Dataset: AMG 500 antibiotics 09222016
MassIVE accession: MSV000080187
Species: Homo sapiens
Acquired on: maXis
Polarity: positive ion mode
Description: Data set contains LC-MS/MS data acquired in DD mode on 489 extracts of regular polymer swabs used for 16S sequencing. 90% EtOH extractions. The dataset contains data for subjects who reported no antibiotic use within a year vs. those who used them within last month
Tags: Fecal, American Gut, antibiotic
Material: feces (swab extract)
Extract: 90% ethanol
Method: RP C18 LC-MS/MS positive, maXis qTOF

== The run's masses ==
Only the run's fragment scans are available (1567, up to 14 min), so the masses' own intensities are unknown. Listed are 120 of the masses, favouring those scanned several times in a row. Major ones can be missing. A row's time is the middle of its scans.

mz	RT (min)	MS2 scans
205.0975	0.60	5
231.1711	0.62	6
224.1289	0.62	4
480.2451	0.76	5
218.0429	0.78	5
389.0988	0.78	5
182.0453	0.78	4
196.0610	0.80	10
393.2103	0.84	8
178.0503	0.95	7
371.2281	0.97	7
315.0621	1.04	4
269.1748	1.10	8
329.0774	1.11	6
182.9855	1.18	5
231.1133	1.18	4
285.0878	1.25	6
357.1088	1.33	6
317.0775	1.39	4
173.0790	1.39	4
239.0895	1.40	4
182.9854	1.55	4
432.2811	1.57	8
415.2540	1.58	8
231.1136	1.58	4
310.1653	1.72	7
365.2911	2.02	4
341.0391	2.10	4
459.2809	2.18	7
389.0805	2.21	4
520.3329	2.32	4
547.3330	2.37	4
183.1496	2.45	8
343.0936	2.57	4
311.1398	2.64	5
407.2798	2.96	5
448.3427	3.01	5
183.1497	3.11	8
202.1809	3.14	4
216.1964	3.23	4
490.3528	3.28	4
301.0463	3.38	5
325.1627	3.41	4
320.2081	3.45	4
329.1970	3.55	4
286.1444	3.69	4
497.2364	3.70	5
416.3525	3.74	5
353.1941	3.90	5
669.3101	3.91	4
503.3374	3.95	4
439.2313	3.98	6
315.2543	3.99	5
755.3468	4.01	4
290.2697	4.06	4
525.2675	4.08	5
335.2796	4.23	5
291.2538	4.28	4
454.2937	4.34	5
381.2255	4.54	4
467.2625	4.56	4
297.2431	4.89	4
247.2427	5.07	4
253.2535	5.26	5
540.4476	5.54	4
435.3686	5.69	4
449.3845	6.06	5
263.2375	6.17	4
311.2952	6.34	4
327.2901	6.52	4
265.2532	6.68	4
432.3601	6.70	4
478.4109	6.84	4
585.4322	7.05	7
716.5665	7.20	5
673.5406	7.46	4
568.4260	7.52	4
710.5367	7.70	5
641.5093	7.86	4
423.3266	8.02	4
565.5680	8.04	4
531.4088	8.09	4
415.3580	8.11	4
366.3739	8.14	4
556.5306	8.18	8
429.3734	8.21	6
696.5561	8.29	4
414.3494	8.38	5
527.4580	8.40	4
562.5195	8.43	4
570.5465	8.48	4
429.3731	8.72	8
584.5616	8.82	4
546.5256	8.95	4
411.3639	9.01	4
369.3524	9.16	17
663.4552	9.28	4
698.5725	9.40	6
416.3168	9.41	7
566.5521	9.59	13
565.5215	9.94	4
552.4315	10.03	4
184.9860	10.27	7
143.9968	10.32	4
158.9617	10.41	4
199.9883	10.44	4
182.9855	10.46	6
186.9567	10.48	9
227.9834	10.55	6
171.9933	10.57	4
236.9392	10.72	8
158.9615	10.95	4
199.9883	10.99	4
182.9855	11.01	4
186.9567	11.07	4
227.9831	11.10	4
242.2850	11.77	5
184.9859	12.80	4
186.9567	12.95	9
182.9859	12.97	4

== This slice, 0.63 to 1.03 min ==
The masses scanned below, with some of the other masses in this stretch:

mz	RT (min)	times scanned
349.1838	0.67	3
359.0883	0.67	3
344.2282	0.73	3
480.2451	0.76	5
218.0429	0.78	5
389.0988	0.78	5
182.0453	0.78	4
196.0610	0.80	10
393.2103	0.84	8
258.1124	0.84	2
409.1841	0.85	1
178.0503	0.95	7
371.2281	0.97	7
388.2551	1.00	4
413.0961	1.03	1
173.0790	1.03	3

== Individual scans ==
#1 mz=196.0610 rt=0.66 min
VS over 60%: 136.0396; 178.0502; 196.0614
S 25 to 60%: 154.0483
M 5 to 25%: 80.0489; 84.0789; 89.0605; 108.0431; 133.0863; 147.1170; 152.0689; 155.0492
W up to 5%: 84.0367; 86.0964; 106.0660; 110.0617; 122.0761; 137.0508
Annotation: C9H10NO4+; most likely C9H9NO4 as [M+H]+. No structure assigned. This scan alone may not settle the call. Confidence 0.93.
Assigned peaks: 80.0489 = C5H6N+; 136.0396 = C7H6NO2+ (loss of C2H4O2); 178.0502 = C9H8NO3+ (loss of H2O); 196.0614 = C9H10NO4+ (precursor)

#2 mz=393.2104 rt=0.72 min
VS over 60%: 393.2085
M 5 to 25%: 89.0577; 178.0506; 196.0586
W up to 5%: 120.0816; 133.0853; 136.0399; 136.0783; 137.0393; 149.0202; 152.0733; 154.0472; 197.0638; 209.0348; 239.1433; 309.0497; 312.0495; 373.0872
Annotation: Best ion formula, uncertain: C16H34NaO9+. Another ion of the same compound would help confirm this.

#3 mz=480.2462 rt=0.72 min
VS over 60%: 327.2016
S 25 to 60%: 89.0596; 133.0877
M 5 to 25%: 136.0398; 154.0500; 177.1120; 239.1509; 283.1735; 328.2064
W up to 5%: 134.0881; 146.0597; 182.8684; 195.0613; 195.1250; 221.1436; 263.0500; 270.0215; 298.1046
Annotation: Best ion formula, uncertain: C21H38NO11+. Confidence 0.51.
Assigned peaks: 89.0596 = C4H9O2+; 133.0877 = C9H11N+•; 136.0398 = C7H6NO2+; 154.0500 = C7H8NO3+; 177.1120 = C8H17O4+; 283.1735 = C12H27O7+; 327.2016 = C14H31O8+

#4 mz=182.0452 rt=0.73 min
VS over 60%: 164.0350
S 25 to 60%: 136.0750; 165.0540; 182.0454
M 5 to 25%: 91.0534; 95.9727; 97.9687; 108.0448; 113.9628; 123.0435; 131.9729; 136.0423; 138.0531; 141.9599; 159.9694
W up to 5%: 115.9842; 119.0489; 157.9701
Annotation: C8H8NO4+; most likely C8H7NO4 as [M+H]+. No structure assigned. Confidence 0.92.
Assigned peaks: 91.0534 = C7H7+ (loss of CHNO4); 108.0448 = C6H6NO+ (loss of C2H2O3); 123.0435 = C7H7O2+ (loss of CHNO2); 164.0350 = C8H6NO3+ (loss of H2O); 182.0454 = C8H8NO4+ (precursor)

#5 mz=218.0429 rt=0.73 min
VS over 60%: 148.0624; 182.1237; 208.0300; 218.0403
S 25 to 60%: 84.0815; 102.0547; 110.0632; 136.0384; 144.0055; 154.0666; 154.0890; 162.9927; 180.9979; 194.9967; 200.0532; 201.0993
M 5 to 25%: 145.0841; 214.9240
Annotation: Appears at about the same time as scan 1, and the two masses fit one molecule, C9H9NO4, as [M+H]+ there and [M+Na]+ here. So this ion is probably C9H9NNaO4+.

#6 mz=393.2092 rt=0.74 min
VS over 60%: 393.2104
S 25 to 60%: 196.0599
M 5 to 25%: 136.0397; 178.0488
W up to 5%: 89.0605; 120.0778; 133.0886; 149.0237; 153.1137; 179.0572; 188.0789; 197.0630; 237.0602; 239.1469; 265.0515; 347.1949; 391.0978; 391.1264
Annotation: Best ion formula, uncertain: C16H34NaO9+. Another ion of the same compound would help confirm this.

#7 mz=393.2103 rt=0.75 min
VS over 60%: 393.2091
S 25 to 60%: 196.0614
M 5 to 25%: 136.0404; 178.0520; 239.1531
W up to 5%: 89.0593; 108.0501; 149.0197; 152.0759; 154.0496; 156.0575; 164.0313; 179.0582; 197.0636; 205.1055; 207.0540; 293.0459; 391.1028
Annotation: Best ion formula, uncertain: C16H34NaO9+. Another ion of the same compound would help confirm this.

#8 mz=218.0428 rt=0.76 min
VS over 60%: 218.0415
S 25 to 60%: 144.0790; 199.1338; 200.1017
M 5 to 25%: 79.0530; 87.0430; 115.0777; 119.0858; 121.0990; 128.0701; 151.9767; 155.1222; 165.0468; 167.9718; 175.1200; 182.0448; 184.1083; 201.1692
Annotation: Comes out with scan 1, and the two masses fit one molecule, C9H9NO4, as [M+H]+ there and [M+Na]+ here. That would make the ion C9H9NNaO4+.

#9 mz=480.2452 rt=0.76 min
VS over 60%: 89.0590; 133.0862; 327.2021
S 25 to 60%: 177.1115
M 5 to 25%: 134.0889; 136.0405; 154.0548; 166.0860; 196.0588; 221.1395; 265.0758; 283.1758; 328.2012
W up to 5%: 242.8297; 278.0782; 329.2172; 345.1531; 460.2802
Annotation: Best ion formula, uncertain: C21H38NO11+. Confidence 0.51.
Assigned peaks: 89.0590 = C4H9O2+; 133.0862 = C6H13O3+; 166.0860 = C9H12NO2+; 177.1115 = C8H17O4+; 221.1395 = C10H21O5+; 283.1758 = C12H27O7+; 327.2021 = C14H31O8+; 345.1531 = C16H25O8+

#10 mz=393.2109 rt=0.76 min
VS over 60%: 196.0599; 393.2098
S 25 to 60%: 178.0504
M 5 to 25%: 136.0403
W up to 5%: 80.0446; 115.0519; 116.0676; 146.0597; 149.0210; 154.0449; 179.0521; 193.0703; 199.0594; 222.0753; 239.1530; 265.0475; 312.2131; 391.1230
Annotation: Best ion formula, uncertain: C16H34NaO9+. Another ion of the same compound would help confirm this. Much of the strong signal is not assigned to this ion.

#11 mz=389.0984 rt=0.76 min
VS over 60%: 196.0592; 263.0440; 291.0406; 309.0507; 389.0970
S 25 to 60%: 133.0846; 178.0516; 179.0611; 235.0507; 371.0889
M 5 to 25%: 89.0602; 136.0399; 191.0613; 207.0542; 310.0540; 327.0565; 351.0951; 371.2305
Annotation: C18H17N2O8+; most likely C18H16N2O8 as [M+H]+. No structure assigned. Confidence 0.74.
Assigned peaks: 89.0602 = C4H9O2+; 136.0399 = C7H6NO2+; 179.0611 = C12H7N2+; 191.0613 = C13H7N2+; 196.0592 = C9H10NO4+; 207.0542 = C13H7N2O+; 309.0507 = C16H9N2O5+; 371.0889 = C18H15N2O7+ (loss of H2O); 389.0970 = C18H17N2O8+ (precursor)

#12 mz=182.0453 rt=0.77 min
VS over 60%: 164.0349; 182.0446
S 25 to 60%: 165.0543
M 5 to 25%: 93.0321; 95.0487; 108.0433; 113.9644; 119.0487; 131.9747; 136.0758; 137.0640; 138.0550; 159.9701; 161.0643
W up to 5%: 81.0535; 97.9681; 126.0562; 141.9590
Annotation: C8H8NO4+; most likely C8H7NO4 as [M+H]+. No structure assigned.

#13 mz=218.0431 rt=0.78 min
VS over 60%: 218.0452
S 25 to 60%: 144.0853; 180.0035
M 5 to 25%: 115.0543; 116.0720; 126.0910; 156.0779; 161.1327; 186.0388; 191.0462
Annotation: Comes out with scan 1, and together they fit one molecule, C9H9NO4, as [M+H]+ there and [M+Na]+ here. The ion is then C9H9NNaO4+.

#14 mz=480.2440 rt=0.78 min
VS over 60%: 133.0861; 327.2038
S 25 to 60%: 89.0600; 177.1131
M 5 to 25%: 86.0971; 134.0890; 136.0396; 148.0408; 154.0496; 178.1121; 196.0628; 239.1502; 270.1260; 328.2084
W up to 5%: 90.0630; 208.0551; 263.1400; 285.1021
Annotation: Best ion formula, uncertain: C21H38NO11+. Confidence 0.51.
Assigned peaks: 86.0971 = C5H12N+; 89.0600 = C4H9O2+; 133.0861 = C6H13O3+; 136.0396 = C7H6NO2+; 154.0496 = C7H8NO3+; 177.1131 = C8H17O4+; 239.1502 = C10H23O6+; 327.2038 = C17H29NO5+•

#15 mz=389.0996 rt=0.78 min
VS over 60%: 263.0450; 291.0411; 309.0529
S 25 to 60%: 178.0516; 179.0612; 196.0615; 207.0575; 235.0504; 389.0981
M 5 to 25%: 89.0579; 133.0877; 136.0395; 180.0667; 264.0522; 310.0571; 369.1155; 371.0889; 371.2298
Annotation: C18H17N2O8+; most likely C18H16N2O8 as [M+H]+. No structure assigned. Confidence 0.83.
Assigned peaks: 133.0877 = C9H11N+•; 136.0395 = C7H6NO2+; 179.0612 = C12H7N2+; 196.0615 = C9H10NO4+; 371.0889 = C18H15N2O7+ (loss of H2O); 389.0981 = C18H17N2O8+ (precursor)

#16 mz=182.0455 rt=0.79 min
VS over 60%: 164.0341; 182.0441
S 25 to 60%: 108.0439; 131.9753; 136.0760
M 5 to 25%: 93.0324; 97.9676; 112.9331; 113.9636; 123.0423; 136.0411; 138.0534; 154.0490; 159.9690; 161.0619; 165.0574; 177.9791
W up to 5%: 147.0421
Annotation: C8H8NO4+; most likely C8H7NO4 as [M+H]+. No structure assigned.

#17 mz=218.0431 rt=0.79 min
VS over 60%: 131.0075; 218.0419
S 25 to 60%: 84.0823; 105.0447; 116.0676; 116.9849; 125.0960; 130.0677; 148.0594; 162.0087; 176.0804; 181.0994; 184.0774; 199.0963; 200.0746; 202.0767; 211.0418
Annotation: Elutes with scan 1, and the two masses fit one molecule, C9H9NO4, as [M+H]+ there and [M+Na]+ here. The ion is then C9H9NNaO4+.

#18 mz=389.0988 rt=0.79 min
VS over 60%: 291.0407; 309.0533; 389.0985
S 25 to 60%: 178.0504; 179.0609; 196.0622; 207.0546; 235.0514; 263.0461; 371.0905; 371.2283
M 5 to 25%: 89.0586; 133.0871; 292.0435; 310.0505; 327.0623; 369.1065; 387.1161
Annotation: C18H17N2O8+; most likely C18H16N2O8 as [M+H]+. No structure assigned. Confidence 0.74.
Assigned peaks: 178.0504 = C9H8NO3+; 179.0609 = C12H7N2+; 196.0622 = C12H8N2O+•; 207.0546 = C13H7N2O+; 327.0623 = C16H11N2O6+ (loss of C2H6O2); 389.0985 = C18H17N2O8+ (precursor)

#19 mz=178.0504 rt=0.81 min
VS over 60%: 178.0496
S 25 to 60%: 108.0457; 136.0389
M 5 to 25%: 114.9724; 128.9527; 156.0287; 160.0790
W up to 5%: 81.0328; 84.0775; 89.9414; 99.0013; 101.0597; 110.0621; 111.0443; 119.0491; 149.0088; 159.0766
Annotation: C9H8NO3+; most likely C9H7NO3 as [M+H]+. No structure assigned.

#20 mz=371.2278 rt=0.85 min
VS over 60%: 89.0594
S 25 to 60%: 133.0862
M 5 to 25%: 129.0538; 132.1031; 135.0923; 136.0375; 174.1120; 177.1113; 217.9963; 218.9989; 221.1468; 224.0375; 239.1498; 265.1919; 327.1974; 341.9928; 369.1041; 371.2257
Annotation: Best ion formula, uncertain: C16H35O9+. Confidence 0.59.
Assigned peaks: 89.0594 = C4H9O2+; 129.0538 = C6H9O3+; 133.0862 = C6H13O3+; 177.1113 = C8H17O4+; 239.1498 = C10H23O6+; 371.2257 = C16H35O9+ (precursor)

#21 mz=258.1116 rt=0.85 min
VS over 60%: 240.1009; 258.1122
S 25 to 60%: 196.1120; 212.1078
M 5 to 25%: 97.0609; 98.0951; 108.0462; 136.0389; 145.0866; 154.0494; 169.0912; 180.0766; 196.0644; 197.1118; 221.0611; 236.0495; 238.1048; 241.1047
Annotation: Best ion formula, uncertain: C15H16NO3+. Confidence 0.61.
Assigned peaks: 136.0389 = C7H6NO2+; 154.0494 = C7H8NO3+; 196.1120 = C14H14N+ (loss of CH2O3); 212.1078 = C14H14NO+ (loss of CH2O2); 240.1009 = C15H14NO2+ (loss of H2O); 258.1122 = C15H16NO3+ (precursor)

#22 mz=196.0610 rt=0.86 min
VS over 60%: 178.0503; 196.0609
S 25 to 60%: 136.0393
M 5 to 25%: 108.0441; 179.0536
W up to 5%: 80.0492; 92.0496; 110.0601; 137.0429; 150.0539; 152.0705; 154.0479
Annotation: The ion is C9H10NO4+. Confidence 1.00.
Assigned peaks: 108.0441 = C6H6NO+ (loss of C3H4O3); 136.0393 = C7H6NO2+ (loss of C2H4O2); 178.0503 = C9H8NO3+ (loss of H2O); 196.0609 = C9H10NO4+ (precursor)

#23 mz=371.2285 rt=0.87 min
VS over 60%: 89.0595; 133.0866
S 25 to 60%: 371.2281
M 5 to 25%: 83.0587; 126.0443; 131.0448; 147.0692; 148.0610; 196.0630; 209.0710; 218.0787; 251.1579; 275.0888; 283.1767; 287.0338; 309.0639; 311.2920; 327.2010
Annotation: Best ion formula, uncertain: C16H35O9+. Confidence 0.59.
Assigned peaks: 89.0595 = C4H9O2+; 133.0866 = C6H13O3+; 283.1767 = C12H27O7+ (loss of C4H8O2); 327.2010 = C14H31O8+ (loss of C2H4O); 371.2281 = C16H35O9+ (precursor)

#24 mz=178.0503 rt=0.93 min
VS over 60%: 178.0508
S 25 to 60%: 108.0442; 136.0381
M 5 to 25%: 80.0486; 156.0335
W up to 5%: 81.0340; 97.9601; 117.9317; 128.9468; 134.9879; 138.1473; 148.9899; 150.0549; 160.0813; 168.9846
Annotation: The ion is C9H8NO3+. This scan alone may not settle the call.

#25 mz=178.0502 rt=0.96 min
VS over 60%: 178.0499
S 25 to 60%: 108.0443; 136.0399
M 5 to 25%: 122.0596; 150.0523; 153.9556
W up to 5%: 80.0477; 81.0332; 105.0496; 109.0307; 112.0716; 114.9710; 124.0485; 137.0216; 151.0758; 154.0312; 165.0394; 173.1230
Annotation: C9H8NO3+; most likely C9H7NO3 as [M+H]+. No structure assigned. This scan alone may not settle the call. Confidence 0.84.
Possible structures (probability): N-Acetyl Mesalazine, CC(=O)Nc1ccc(O)c(C(=O)O)c1 as [M+H-H2O]+ 0.15; 7-hydroxy-4-iminochromen-2-one, N=C1CC(=O)Oc2cc(O)ccc21 as [M+H]+ 0.05; 4-acetamidosalicylic acid, CC(=O)Nc1ccc(C(=O)O)c(O)c1 as [M+H-H2O]+ 0.03; something else 0.77
Assigned peaks: 81.0332 = C5H5O+ (loss of C4H3NO2); 108.0443 = C6H6NO+ (loss of C3H2O2); 122.0596 = C7H8NO+ (loss of C2O2); 136.0399 = C7H6NO2+ (loss of C2H2O); 178.0499 = C9H8NO3+ (precursor)

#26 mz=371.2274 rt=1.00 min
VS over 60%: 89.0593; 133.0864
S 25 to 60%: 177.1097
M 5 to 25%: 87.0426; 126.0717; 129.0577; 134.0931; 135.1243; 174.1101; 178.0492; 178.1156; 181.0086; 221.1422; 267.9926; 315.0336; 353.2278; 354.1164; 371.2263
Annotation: Best ion formula, uncertain: C16H35O9+. This scan alone may not settle the call. Confidence 0.89.
Assigned peaks: 89.0593 = C4H9O2+; 133.0864 = C6H13O3+; 371.2263 = C16H35O9+ (precursor)

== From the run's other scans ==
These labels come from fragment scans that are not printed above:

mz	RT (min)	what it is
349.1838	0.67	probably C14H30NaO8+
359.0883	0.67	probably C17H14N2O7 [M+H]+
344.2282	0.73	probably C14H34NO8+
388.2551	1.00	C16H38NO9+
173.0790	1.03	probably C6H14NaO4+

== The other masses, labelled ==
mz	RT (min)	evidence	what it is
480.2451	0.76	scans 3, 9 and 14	tentatively C21H38NO11+
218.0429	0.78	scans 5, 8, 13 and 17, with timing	probably [M+Na]+ of the molecule that gives 196.0610 (C9H9NO4)
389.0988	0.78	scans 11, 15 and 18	probably C18H16N2O8 [M+H]+
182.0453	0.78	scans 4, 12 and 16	probably C8H7NO4 [M+H]+
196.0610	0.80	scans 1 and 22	probably C9H9NO4 [M+H]+
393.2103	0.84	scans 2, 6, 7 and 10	tentatively C16H34NaO9+
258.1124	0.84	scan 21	tentatively C15H16NO3+
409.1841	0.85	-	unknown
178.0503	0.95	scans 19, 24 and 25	probably C9H7NO3 [M+H]+
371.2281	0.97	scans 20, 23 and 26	tentatively C16H35O9+
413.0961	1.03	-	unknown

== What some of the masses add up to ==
- At 0.80 min, 2 masses probably come from one molecule, C9H9NO4: 196.0610 [M+H]+ and 218.0429 [M+Na]+.